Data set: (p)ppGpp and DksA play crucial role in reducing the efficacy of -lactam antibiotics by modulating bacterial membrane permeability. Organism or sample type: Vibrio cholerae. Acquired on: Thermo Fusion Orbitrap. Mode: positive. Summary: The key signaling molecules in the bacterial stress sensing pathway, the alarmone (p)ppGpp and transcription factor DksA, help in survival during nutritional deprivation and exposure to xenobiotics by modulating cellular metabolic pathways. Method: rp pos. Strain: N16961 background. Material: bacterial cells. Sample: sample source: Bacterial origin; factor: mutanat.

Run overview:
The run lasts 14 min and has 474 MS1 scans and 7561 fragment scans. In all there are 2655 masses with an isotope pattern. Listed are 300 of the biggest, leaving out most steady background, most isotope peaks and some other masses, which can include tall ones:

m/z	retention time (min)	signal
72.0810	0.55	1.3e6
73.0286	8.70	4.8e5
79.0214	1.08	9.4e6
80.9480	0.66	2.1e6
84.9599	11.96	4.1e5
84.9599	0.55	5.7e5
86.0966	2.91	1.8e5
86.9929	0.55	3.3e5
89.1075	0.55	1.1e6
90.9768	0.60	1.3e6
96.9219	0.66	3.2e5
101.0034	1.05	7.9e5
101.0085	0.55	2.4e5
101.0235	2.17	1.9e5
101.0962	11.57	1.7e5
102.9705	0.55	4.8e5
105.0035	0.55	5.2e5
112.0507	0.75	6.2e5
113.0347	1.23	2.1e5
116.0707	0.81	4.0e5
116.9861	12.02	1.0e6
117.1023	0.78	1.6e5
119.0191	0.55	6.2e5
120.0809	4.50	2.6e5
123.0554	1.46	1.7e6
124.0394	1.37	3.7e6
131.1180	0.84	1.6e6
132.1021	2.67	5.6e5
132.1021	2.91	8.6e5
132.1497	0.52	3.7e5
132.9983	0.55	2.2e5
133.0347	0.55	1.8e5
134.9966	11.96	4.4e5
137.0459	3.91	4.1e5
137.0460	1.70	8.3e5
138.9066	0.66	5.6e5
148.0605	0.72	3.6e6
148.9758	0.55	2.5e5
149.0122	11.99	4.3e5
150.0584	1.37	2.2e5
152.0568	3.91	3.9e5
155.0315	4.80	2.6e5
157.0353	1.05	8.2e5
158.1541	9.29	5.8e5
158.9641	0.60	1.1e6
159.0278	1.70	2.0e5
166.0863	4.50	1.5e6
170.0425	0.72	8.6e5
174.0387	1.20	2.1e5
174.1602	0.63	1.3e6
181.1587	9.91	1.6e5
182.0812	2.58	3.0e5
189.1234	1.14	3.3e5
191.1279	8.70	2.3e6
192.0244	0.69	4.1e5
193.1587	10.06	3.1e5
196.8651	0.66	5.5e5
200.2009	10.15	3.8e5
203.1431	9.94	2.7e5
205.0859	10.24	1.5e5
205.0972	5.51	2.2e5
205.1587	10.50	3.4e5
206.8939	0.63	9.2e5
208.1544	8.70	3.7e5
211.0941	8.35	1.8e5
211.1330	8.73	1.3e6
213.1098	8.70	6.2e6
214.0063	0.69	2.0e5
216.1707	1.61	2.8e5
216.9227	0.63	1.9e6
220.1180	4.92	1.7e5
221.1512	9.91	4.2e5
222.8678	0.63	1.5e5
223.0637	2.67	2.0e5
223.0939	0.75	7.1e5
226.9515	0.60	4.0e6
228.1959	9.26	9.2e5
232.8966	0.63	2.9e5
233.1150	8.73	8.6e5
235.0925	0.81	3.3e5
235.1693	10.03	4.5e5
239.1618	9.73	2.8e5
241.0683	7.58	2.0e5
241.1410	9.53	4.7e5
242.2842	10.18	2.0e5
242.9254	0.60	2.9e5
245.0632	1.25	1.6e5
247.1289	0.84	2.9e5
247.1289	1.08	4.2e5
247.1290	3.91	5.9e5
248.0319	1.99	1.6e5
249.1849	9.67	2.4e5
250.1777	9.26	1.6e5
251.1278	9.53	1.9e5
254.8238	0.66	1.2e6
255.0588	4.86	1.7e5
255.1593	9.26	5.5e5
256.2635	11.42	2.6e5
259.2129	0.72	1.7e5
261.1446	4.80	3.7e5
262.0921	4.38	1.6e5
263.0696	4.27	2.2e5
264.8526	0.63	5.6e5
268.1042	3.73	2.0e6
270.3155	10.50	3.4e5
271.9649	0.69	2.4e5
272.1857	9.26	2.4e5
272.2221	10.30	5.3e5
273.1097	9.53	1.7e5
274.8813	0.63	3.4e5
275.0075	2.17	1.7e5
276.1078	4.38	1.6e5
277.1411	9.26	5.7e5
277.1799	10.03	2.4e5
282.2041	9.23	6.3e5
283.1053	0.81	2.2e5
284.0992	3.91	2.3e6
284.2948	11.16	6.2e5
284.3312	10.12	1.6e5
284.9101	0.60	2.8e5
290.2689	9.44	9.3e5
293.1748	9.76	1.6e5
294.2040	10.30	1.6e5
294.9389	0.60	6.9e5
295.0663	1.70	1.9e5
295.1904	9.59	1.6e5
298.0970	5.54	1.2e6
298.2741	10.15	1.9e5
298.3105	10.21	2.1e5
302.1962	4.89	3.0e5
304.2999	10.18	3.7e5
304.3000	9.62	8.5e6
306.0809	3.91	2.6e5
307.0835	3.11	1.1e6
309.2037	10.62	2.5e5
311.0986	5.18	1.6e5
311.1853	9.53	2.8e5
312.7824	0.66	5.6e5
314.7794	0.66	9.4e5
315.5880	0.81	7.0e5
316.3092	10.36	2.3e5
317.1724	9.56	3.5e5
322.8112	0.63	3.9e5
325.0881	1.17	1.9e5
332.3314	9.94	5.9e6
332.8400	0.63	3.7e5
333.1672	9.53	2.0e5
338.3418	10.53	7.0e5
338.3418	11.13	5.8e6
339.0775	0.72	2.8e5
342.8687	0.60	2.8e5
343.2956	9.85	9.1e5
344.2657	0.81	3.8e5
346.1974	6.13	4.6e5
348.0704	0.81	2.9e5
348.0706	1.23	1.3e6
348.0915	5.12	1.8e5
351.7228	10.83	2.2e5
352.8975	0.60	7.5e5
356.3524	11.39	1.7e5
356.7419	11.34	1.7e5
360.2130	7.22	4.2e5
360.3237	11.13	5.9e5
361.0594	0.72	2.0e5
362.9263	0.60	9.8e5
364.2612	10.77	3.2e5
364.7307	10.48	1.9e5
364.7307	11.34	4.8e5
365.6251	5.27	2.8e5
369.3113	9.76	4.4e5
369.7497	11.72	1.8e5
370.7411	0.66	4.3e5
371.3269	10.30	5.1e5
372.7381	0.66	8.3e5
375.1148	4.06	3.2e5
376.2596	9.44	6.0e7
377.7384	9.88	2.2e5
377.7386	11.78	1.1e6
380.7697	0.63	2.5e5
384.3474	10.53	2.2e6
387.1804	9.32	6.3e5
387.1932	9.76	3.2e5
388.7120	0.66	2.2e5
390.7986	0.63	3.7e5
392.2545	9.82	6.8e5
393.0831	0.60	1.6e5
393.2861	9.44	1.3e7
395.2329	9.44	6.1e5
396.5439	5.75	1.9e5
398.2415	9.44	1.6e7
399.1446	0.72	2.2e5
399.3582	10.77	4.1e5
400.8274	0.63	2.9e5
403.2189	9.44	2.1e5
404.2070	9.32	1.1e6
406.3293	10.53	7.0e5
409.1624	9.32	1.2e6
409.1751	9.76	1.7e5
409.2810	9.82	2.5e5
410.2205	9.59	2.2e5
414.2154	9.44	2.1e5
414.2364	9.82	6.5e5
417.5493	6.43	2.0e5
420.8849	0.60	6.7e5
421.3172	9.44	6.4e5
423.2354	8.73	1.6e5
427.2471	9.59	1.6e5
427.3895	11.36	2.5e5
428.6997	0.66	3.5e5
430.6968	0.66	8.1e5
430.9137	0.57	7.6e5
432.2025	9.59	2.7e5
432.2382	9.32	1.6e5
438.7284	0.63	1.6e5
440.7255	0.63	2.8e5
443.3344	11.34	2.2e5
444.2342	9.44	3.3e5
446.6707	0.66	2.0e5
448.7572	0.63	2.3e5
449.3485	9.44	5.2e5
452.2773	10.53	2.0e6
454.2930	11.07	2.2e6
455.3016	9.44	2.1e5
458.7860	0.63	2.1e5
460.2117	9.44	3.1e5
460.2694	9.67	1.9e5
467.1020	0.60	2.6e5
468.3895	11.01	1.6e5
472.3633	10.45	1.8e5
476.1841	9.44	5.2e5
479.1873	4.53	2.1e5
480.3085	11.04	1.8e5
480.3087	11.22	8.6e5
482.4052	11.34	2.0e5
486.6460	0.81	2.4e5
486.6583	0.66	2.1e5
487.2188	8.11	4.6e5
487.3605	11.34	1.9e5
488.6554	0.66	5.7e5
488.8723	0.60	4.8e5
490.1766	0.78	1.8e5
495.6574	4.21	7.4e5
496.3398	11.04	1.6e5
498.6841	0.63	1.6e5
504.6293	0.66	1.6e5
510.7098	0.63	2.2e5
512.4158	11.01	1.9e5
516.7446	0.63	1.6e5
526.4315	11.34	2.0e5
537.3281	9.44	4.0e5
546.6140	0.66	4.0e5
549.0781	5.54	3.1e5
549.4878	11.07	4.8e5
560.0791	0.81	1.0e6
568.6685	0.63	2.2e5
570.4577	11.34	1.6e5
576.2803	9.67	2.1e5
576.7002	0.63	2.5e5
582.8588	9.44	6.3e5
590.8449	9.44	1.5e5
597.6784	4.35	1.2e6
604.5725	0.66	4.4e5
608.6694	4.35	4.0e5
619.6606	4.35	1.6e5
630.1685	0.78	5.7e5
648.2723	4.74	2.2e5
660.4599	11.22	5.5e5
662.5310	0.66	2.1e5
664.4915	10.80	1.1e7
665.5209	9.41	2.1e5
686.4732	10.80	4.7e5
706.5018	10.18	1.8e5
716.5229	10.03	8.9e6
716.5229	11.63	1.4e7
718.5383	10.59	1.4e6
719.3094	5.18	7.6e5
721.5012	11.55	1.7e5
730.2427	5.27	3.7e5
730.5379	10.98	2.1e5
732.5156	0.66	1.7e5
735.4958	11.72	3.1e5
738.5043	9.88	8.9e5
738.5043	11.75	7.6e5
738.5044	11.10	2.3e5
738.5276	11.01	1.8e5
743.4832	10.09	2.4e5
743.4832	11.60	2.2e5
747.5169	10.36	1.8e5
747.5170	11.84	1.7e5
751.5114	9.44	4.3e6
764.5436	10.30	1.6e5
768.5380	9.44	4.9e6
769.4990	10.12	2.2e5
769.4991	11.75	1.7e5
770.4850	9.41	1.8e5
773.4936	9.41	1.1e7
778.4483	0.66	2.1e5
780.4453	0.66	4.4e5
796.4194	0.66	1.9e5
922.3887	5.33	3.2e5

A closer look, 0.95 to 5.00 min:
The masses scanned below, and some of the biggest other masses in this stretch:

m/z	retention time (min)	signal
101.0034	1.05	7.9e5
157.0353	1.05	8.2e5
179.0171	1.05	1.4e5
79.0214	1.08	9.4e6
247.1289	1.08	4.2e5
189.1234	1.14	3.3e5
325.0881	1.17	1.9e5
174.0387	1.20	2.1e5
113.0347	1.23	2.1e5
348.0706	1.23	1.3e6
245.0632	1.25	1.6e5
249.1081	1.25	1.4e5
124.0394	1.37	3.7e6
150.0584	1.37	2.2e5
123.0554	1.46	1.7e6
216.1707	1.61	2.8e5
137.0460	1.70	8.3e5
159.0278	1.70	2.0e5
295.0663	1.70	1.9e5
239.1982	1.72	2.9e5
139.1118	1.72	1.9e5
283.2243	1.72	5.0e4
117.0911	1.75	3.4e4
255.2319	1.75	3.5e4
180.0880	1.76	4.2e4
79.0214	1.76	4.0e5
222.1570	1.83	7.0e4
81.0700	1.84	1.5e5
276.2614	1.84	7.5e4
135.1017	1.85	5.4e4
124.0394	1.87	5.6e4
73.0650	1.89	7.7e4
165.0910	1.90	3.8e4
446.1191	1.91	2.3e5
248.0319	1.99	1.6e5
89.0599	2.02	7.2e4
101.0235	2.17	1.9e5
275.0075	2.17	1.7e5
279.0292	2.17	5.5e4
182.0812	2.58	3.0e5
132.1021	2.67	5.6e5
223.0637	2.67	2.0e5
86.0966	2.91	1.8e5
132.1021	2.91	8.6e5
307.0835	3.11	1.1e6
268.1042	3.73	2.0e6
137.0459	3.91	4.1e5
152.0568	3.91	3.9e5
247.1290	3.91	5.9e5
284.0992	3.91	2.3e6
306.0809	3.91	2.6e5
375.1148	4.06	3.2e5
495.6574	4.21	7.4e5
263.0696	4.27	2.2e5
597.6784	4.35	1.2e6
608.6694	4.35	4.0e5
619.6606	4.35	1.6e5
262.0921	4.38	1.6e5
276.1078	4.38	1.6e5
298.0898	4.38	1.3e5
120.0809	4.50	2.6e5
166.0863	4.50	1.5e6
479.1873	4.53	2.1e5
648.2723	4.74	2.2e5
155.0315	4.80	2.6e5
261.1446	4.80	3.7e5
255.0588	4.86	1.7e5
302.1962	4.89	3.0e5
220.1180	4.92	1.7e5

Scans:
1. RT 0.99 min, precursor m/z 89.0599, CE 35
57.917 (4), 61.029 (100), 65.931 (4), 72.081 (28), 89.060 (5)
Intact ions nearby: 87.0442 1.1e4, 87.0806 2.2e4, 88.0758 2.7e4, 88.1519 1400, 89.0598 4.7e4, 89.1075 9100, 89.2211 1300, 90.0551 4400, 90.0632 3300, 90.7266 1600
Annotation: Ion C4H9O2+, likely [M+H]+ of C4H8O2; structure open. Confidence 0.71.
Peak formulas, by exact mass:
89.060 precursor
61.029 C2H5O2+ (loss of C2H4)
Structure candidates for C4H8O2 [M+H]+, most likely first:
Ethyl acetate, CCOC(C)=O 32%
Isopropyl formate, CC(C)OC=O 14%
none of these 54%

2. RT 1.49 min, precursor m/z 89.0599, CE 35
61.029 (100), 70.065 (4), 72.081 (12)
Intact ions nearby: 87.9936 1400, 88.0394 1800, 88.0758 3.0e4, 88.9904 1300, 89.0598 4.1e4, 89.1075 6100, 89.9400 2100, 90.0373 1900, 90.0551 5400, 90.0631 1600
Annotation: [M+H]+ of C4H8O2; a weak lead is Ethyl acetate, CCOC(C)=O or something close to it. Confidence 0.51.
Peak formulas, by exact mass:
61.029 C2H5O2+ (loss of C2H4)
Structure candidates for C4H8O2 [M+H]+, most likely first:
Ethyl acetate, CCOC(C)=O 48%
none of these 52%

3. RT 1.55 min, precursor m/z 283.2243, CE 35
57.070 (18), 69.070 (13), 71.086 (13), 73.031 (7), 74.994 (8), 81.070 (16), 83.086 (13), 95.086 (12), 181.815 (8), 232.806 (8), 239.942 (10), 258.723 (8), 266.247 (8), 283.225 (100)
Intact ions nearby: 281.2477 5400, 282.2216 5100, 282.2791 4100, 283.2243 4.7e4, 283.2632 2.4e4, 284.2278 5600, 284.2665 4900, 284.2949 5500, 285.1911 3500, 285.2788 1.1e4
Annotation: Ion C15H32NaO3+, likely [M+Na]+ of C15H32O3; structure open. Confidence 0.90. Class: Organooxygen compounds. Another ion of the same compound would help confirm this.
Peak formulas, by exact mass:
283.225 precursor
95.086 C7H11+
83.086 C6H11+
81.070 C6H9+
71.086 C5H11+
69.070 C5H9+
57.070 C4H9+

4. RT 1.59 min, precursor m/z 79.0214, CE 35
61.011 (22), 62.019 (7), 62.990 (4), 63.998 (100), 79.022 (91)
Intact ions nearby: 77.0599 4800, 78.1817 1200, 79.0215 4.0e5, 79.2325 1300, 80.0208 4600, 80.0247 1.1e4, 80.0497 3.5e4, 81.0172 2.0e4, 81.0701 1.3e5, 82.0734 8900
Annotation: Best structure, with high confidence: Dimethyl sulfoxide, C[S+](C)[O-] (C2H6OS, [M+H]+). Confidence 0.90.
Peak formulas, by exact mass:
79.022 precursor
61.011 C2H5S+ (loss of H2O)
Structure candidates for C2H6OS [M+H]+, most likely first:
Dimethyl sulfoxide, C[S+](C)[O-] 90%
none of these 10%

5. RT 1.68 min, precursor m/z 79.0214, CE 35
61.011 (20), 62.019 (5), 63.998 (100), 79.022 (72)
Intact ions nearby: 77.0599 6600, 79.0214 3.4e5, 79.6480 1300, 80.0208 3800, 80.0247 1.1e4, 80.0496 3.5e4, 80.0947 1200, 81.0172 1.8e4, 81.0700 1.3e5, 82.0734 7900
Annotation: Best structure, with high confidence: Dimethyl sulfoxide, C[S+](C)[O-] (C2H6OS, [M+H]+). Confidence 0.90.
Peak formulas, by exact mass:
79.022 precursor
61.011 C2H5S+ (loss of H2O)
Structure candidates for C2H6OS [M+H]+, most likely first:
Dimethyl sulfoxide, C[S+](C)[O-] 90%
none of these 10%

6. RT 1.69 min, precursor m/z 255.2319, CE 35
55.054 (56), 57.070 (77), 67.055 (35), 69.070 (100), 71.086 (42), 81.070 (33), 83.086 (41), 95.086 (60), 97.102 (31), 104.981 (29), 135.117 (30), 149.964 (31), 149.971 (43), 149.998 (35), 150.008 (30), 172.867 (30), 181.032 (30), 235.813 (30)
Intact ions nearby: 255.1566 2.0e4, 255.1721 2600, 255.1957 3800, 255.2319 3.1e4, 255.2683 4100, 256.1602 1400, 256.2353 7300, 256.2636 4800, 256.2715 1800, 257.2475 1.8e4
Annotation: Ion C16H31O2+, likely [M+H]+ of C16H30O2; structure open. Confidence 0.82. The spectrum may be mixed.
Peak formulas, by exact mass:
135.117 C10H15+
97.102 C7H13+ (loss of C9H18O2)
95.086 C7H11+ (loss of C9H20O2)
83.086 C6H11+ (loss of C10H20O2)
81.070 C6H9+ (loss of C10H22O2)
71.086 C5H11+ (loss of C11H20O2)
69.070 C5H9+ (loss of C11H22O2)
67.055 C5H7+ (loss of C11H24O2)
57.070 C4H9+ (loss of C12H22O2)
55.054 C4H7+

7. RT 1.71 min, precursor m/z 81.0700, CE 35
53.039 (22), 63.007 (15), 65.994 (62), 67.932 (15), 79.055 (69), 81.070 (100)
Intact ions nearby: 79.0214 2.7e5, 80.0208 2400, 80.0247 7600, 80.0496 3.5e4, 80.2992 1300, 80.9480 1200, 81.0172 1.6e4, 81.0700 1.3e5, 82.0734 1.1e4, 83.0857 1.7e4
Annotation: The ion is C6H9+. A better scan would help confirm this.

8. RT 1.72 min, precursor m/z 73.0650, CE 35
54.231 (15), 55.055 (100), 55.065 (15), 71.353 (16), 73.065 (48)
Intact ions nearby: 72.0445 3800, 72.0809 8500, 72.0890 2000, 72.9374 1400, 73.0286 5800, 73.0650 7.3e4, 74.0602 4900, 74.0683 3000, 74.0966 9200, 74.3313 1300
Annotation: The ion is C4H9O+. A better scan would help confirm this. Confidence 0.98.
Peak formulas, by exact mass:
73.065 precursor
55.055 C4H7+ (loss of H2O)
Structure candidates for C4H8O [M+H]+, most likely first:
Butanone, CCC(C)=O 29%
2-methylpropanal, CC(C)C=O 18%
Butanal, CCCC=O 9%
none of these 44%

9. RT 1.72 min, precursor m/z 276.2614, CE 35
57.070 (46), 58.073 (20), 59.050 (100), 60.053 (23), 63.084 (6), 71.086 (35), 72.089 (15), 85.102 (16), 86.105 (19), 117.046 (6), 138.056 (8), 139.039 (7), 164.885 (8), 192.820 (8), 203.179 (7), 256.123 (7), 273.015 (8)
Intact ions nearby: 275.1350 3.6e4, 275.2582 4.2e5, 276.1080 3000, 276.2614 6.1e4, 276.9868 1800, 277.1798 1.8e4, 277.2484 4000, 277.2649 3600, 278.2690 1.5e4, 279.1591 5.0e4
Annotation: Ion C16H35O3+, likely [M+H]+ of C16H34O3; structure open. What was isolated is the M+1 isotope of that ion. Confidence 0.92.

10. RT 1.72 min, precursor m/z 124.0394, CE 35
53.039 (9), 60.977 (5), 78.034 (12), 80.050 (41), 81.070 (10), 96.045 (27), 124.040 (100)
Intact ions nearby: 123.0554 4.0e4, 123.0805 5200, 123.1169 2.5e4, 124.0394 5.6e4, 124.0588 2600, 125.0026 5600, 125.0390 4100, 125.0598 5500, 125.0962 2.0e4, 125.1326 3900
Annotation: [M+H]+ of C6H5NO2, probably nicotinic acid, O=C(O)c1cccnc1. Confidence 0.74. Class: Pyridines and derivatives.
Peak formulas, by exact mass:
124.040 precursor
96.045 C5H6NO+ (loss of CO)
80.050 C5H6N+ (loss of CO2)
78.034 C5H4N+ (loss of CH2O2)
53.039 C4H5+ (loss of C2HNO2)
Structure candidates for C6H5NO2 [M+H]+, most likely first:
nicotinic acid, O=C(O)c1cccnc1 74%
Isonicotinic acid, O=C(O)c1ccncc1 7%
1,4-dihydrofuro[3,4-b]pyrrol-6-one, O=C1OCc2cc[nH]c21 3%
none of these 16%

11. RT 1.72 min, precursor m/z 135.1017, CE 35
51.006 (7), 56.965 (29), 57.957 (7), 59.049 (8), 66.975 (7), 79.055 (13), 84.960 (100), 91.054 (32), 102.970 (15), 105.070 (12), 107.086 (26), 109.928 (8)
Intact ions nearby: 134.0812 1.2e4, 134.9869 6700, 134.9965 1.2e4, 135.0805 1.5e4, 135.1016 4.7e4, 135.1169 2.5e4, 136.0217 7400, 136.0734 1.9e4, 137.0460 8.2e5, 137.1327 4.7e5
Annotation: Best ion formula, uncertain: C6H15O3+. Much of the strong signal is not assigned to this ion. The spectrum may be mixed.

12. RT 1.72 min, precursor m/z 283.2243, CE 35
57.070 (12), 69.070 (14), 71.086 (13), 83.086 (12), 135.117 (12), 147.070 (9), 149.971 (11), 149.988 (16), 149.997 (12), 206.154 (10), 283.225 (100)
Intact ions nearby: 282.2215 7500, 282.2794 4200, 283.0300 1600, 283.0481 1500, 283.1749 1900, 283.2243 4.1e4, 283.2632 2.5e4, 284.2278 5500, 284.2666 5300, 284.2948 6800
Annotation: Ion C15H32NaO3+, likely [M+Na]+ of C15H32O3; structure open. Confidence 0.90. Class: Organooxygen compounds. Another ion of the same compound would help confirm this.
Peak formulas, by exact mass:
283.225 precursor
135.117 C10H15+
83.086 C6H11+
71.086 C5H11+
69.070 C5H9+
57.070 C4H9+

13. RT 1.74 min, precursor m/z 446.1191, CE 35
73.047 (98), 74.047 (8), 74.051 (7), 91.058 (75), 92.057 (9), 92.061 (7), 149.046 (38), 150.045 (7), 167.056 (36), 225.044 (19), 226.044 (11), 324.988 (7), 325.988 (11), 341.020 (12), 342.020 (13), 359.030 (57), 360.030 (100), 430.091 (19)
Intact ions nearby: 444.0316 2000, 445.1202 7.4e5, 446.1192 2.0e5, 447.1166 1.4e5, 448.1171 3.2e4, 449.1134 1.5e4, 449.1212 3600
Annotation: Reads as siloxane background ion. Confidence 0.95.

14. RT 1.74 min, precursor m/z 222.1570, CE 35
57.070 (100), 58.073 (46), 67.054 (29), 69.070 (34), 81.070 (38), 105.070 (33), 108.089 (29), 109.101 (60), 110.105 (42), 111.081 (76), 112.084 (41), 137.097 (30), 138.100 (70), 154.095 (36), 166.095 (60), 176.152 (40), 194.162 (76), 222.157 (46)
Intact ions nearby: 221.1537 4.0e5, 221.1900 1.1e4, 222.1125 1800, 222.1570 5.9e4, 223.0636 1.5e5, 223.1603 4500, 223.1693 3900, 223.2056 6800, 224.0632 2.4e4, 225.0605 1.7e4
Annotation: The ion is C14H21O2+. What was isolated is the M+1 isotope of that ion.

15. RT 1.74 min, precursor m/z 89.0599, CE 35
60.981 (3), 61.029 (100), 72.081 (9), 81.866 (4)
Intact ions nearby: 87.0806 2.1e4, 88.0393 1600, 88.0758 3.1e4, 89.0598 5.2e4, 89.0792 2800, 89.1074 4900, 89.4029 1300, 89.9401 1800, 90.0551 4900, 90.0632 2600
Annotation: Ion C4H9O2+, likely [M+H]+ of C4H8O2; structure open. Confidence 0.77.
Peak formulas, by exact mass:
61.029 C2H5O2+ (loss of C2H4)
Structure candidates for C4H8O2 [M+H]+, most likely first:
Ethyl acetate, CCOC(C)=O 36%
Isopropyl formate, CC(C)OC=O 9%
1,3-Dioxane, C1COCOC1 3%
none of these 52%

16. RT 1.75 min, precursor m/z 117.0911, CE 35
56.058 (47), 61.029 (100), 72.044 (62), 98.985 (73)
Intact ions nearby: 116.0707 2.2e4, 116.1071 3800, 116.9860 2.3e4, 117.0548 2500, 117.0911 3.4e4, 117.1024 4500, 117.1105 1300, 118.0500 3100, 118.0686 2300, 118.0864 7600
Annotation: Ion C6H13O2+, likely [M+H]+ of C6H12O2; structure open. Much of the strong signal is not assigned to this ion.

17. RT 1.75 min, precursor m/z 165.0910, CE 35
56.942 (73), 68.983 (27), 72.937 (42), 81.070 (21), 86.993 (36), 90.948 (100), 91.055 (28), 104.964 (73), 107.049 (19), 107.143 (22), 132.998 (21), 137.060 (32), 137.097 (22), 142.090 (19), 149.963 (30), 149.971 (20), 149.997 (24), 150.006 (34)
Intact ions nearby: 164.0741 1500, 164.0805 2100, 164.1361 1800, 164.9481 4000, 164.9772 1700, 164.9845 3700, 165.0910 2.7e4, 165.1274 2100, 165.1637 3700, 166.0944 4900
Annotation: Best ion formula, uncertain: C10H13O2+. Much of the strong signal is not assigned to this ion.

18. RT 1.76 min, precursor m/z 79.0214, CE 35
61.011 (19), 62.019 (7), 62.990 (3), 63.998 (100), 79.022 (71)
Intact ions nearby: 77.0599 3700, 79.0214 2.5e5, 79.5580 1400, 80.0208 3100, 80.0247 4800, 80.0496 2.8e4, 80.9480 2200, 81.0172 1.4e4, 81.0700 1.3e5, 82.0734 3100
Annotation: [M+H]+ of C2H6OS, probably Dimethyl sulfoxide, C[S+](C)[O-]. A better scan would help confirm this. Confidence 0.84.
Peak formulas, by exact mass:
79.022 precursor
61.011 C2H5S+ (loss of H2O)
Structure candidates for C2H6OS [M+H]+, most likely first:
Dimethyl sulfoxide, C[S+](C)[O-] 84%
none of these 16%

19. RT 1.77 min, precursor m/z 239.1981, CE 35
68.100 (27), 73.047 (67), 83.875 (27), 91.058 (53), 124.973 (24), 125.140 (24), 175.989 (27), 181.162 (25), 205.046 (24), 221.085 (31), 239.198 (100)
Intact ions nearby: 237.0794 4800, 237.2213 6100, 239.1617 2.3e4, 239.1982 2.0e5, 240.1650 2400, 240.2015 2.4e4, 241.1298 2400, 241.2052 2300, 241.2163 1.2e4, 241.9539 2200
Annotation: Reads as siloxane background ion. A better scan would help confirm this. Confidence 0.93.

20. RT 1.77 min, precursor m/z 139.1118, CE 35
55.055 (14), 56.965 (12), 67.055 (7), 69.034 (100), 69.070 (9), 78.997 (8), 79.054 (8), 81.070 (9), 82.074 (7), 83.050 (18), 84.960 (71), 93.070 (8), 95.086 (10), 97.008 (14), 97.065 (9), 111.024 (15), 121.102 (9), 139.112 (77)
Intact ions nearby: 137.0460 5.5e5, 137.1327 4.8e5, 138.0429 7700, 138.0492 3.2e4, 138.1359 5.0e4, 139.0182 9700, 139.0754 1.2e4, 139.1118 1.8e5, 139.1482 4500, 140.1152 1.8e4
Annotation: Ion C9H15O+, likely [M+H]+ of C9H14O; structure open. Confidence 0.84. Class: Organooxygen compounds.
Peak formulas, by exact mass:
139.112 precursor
121.102 C9H13+ (loss of H2O)
97.065 C6H9O+ (loss of C3H6)
95.086 C7H11+ (loss of C2H4O)
93.070 C7H9+ (loss of C2H6O)
83.050 C5H7O+ (loss of C4H8)
81.070 C6H9+ (loss of C3H6O)
79.054 C6H7+ (loss of C3H8O)
69.070 C5H9+ (loss of C4H6O)
69.034 C4H5O+ (loss of C5H10)
67.055 C5H7+ (loss of C4H8O)
55.055 C4H7+ (loss of C5H8O)
Structure candidates for C9H14O [M+H]+, most likely first:
Isophorone, CC1=CC(=O)CC(C)(C)C1 49%
3,4,5-trimethylcyclohex-2-en-1-one, CC1=CC(=O)CC(C)C1C 9%
3,5-dimethylcyclohept-2-en-1-one, CC1=CC(=O)CCC(C)C1 5%
5-ethyl-3-methylcyclohex-2-en-1-one, CCC1CC(=O)C=C(C)C1 5%
none of these 32%

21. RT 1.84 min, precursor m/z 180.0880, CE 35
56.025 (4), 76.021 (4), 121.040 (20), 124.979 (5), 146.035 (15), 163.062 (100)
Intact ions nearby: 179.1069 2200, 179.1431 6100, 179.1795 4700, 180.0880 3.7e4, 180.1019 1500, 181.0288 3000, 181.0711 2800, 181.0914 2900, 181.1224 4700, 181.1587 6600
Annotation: [M+H]+ of C7H9N5O; best candidate, uncertain: 7-deaza-7-aminomethyl-guanine, NCc1c[nH]c2[nH]c(N)nc(=O)c12. Confidence 0.50.
Peak formulas, by exact mass:
163.062 C7H7N4O+ (loss of NH3)
121.040 C6H5N2O+ (loss of CH5N3)
Structure candidates for C7H9N5O [M+H]+, most likely first:
7-deaza-7-aminomethyl-guanine, NCc1c[nH]c2[nH]c(N)nc(=O)c12 50%
1,3-Dimethylisoguanine, Cn1c2ncnc-2c(N)n(C)c1=O 3%
none of these 47%

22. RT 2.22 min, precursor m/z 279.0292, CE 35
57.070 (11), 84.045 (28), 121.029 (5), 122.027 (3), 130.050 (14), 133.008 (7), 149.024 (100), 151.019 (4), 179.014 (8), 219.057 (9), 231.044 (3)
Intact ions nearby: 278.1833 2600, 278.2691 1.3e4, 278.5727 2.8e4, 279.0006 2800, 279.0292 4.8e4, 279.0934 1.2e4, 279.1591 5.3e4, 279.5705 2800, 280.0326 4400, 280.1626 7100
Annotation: Low-mass fragments fit 130.050 C5H8NO3+, 84.045 C4H6NO+, 57.070 C4H9+. Commonly read as 84.045 (glutamate or glutamine fragment), though other structures fit. Tentative formulas, best first: C8H13N2O5P2+ 0.14. The spectrum may be mixed.

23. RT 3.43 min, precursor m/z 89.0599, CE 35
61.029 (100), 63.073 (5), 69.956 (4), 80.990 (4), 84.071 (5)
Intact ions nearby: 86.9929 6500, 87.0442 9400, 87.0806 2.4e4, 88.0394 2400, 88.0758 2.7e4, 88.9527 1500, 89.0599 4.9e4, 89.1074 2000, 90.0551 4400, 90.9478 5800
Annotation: The ion is C4H9O2+. Confidence 1.00.
Peak formulas, by exact mass:
61.029 C2H5O2+ (loss of C2H4)
Structure candidates for C4H8O2 [M+H]+, most likely first:
Ethyl acetate, CCOC(C)=O 8%
Isopropyl formate, CC(C)OC=O 3%
none of these 89%

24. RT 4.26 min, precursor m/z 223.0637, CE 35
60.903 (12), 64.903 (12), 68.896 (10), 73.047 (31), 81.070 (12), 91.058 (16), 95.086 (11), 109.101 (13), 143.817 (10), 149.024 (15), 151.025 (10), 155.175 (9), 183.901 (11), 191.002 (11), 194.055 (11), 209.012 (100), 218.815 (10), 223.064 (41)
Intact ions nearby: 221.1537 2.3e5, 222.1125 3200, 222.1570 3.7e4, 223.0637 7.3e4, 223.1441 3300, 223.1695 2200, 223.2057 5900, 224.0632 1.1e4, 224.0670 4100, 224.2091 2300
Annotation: Reads as metal adduct ion. Confidence 0.55.

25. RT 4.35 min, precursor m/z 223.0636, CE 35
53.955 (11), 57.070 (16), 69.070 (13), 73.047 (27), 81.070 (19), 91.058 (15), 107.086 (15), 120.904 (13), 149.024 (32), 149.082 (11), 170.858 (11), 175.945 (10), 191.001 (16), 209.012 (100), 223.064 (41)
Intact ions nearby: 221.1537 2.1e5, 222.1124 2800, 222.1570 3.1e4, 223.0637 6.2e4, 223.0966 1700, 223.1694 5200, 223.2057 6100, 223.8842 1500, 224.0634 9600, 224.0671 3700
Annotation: Reads as metal adduct ion. Confidence 0.55.

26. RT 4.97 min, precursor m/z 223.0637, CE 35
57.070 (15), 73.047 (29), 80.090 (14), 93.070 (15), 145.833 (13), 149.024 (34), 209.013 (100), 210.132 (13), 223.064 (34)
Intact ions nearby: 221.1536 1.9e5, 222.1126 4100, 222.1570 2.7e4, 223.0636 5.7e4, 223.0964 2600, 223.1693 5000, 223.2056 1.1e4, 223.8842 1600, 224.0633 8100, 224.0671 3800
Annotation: Low-mass fragments fit 93.070 C7H9+, 57.070 C4H9+.

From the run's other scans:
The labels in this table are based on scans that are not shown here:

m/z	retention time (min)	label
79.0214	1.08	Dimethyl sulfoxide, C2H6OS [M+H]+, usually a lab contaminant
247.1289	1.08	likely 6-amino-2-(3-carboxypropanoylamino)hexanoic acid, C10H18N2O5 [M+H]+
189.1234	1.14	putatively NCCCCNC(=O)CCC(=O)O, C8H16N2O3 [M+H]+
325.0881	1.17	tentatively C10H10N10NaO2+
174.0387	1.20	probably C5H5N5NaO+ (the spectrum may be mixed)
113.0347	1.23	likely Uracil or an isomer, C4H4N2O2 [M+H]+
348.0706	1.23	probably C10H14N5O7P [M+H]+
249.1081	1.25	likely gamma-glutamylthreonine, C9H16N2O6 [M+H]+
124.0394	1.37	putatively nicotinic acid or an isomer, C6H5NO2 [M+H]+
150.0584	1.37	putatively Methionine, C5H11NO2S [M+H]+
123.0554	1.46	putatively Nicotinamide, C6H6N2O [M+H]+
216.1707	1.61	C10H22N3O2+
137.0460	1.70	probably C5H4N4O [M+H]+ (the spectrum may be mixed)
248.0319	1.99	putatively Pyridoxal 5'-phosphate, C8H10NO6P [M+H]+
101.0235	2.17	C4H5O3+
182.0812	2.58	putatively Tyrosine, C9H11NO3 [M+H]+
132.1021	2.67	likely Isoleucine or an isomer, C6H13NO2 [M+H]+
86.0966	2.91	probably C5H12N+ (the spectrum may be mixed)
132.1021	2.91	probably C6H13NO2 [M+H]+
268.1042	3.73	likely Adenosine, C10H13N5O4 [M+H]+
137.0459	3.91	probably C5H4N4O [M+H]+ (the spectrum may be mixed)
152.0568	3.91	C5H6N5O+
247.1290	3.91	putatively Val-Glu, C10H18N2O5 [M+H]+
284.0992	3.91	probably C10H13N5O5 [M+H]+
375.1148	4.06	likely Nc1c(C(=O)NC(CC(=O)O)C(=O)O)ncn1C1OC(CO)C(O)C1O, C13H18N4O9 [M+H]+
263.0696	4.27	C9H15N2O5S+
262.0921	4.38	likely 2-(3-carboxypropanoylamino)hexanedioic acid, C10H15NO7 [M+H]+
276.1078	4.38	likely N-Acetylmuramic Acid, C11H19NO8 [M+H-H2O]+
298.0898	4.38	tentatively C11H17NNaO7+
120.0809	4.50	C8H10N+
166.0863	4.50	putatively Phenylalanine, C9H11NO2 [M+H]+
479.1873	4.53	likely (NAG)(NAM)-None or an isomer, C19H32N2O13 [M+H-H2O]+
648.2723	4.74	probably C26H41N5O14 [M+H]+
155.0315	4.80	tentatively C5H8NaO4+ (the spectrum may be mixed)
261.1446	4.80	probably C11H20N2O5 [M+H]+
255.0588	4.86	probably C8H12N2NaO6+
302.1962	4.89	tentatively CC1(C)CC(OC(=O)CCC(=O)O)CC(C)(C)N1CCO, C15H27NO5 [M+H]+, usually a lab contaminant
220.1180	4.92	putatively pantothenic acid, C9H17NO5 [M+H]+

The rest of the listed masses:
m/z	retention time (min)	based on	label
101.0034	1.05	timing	probably [M+Na]+ of the molecule that gives 79.0214 (Dimethyl sulfoxide), usually a lab contaminant
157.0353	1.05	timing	probably [2M+H]+ of the molecule that gives 79.0214 (Dimethyl sulfoxide), usually a lab contaminant
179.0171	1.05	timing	probably [2M+Na]+ of the molecule that gives 79.0214 (Dimethyl sulfoxide), usually a lab contaminant
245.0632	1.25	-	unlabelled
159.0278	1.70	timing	probably [M+Na]+ of the molecule that gives 137.0460 (C5H4N4O)
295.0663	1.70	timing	probably [2M+Na]+ of the molecule that gives 137.0460 (C5H4N4O)
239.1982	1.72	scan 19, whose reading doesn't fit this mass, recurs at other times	unlabelled (perhaps background, or a peak's tail)
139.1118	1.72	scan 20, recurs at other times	probably C9H14O [M+H]+ (perhaps background, or a peak's tail)
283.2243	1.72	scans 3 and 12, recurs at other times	probably C15H32O3 [M+Na]+ (perhaps background, or a peak's tail)
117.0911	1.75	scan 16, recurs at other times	probably C6H12O2 [M+H]+ (the spectrum may be mixed) (perhaps background, or a peak's tail)
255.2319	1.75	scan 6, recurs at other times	probably C16H30O2 [M+H]+ (the spectrum may be mixed) (perhaps background, or a peak's tail)
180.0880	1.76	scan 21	tentatively 7-deaza-7-aminomethyl-guanine, C7H9N5O [M+H]+
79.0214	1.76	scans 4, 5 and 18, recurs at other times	Dimethyl sulfoxide, C2H6OS [M+H]+, usually a lab contaminant (perhaps background, or a peak's tail)
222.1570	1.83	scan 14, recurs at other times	perhaps an isotope peak of C14H21O2+ (perhaps background, or a peak's tail)
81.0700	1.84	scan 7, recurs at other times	probably C6H9+ (perhaps background, or a peak's tail)
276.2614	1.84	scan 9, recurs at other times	perhaps an isotope peak of C16H35O3+ (perhaps background, or a peak's tail)
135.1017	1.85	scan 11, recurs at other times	tentatively C6H15O3+ (the spectrum may be mixed) (perhaps background, or a peak's tail)
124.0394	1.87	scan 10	likely nicotinic acid, C6H5NO2 [M+H]+
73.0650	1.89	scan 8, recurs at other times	probably C4H9O+ (perhaps background, or a peak's tail)
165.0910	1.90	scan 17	tentatively C10H13O2+ (the spectrum may be mixed)
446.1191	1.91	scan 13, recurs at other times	probably a siloxane background ion (perhaps background, or a peak's tail)
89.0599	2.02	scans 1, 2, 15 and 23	tentatively Ethyl acetate or an isomer, C4H8O2 [M+H]+, usually a lab contaminant
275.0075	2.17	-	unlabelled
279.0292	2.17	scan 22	unlabelled
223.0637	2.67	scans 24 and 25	probably a metal adduct ion
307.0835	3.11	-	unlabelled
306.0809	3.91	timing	probably [M+Na]+ of the molecule that gives 284.0992 (C10H13N5O5)
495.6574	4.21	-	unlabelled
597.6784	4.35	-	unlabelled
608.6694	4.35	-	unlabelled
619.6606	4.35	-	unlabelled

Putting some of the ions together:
- At 1.08 min, 4 masses probably come from one molecule, Dimethyl sulfoxide (C2H6OS), usually a lab contaminant: 79.0214 [M+H]+, 101.0034 [M+Na]+, 157.0353 [2M+H]+ and 179.0171 [2M+Na]+.
- At 1.70 min, 3 masses probably come from one molecule, C5H4N4O: 137.0460 [M+H]+, 159.0278 [M+Na]+ and 295.0663 [2M+Na]+.
- At 3.91 min, 2 masses probably come from one molecule, C10H13N5O5: 284.0992 [M+H]+ and 306.0809 [M+Na]+.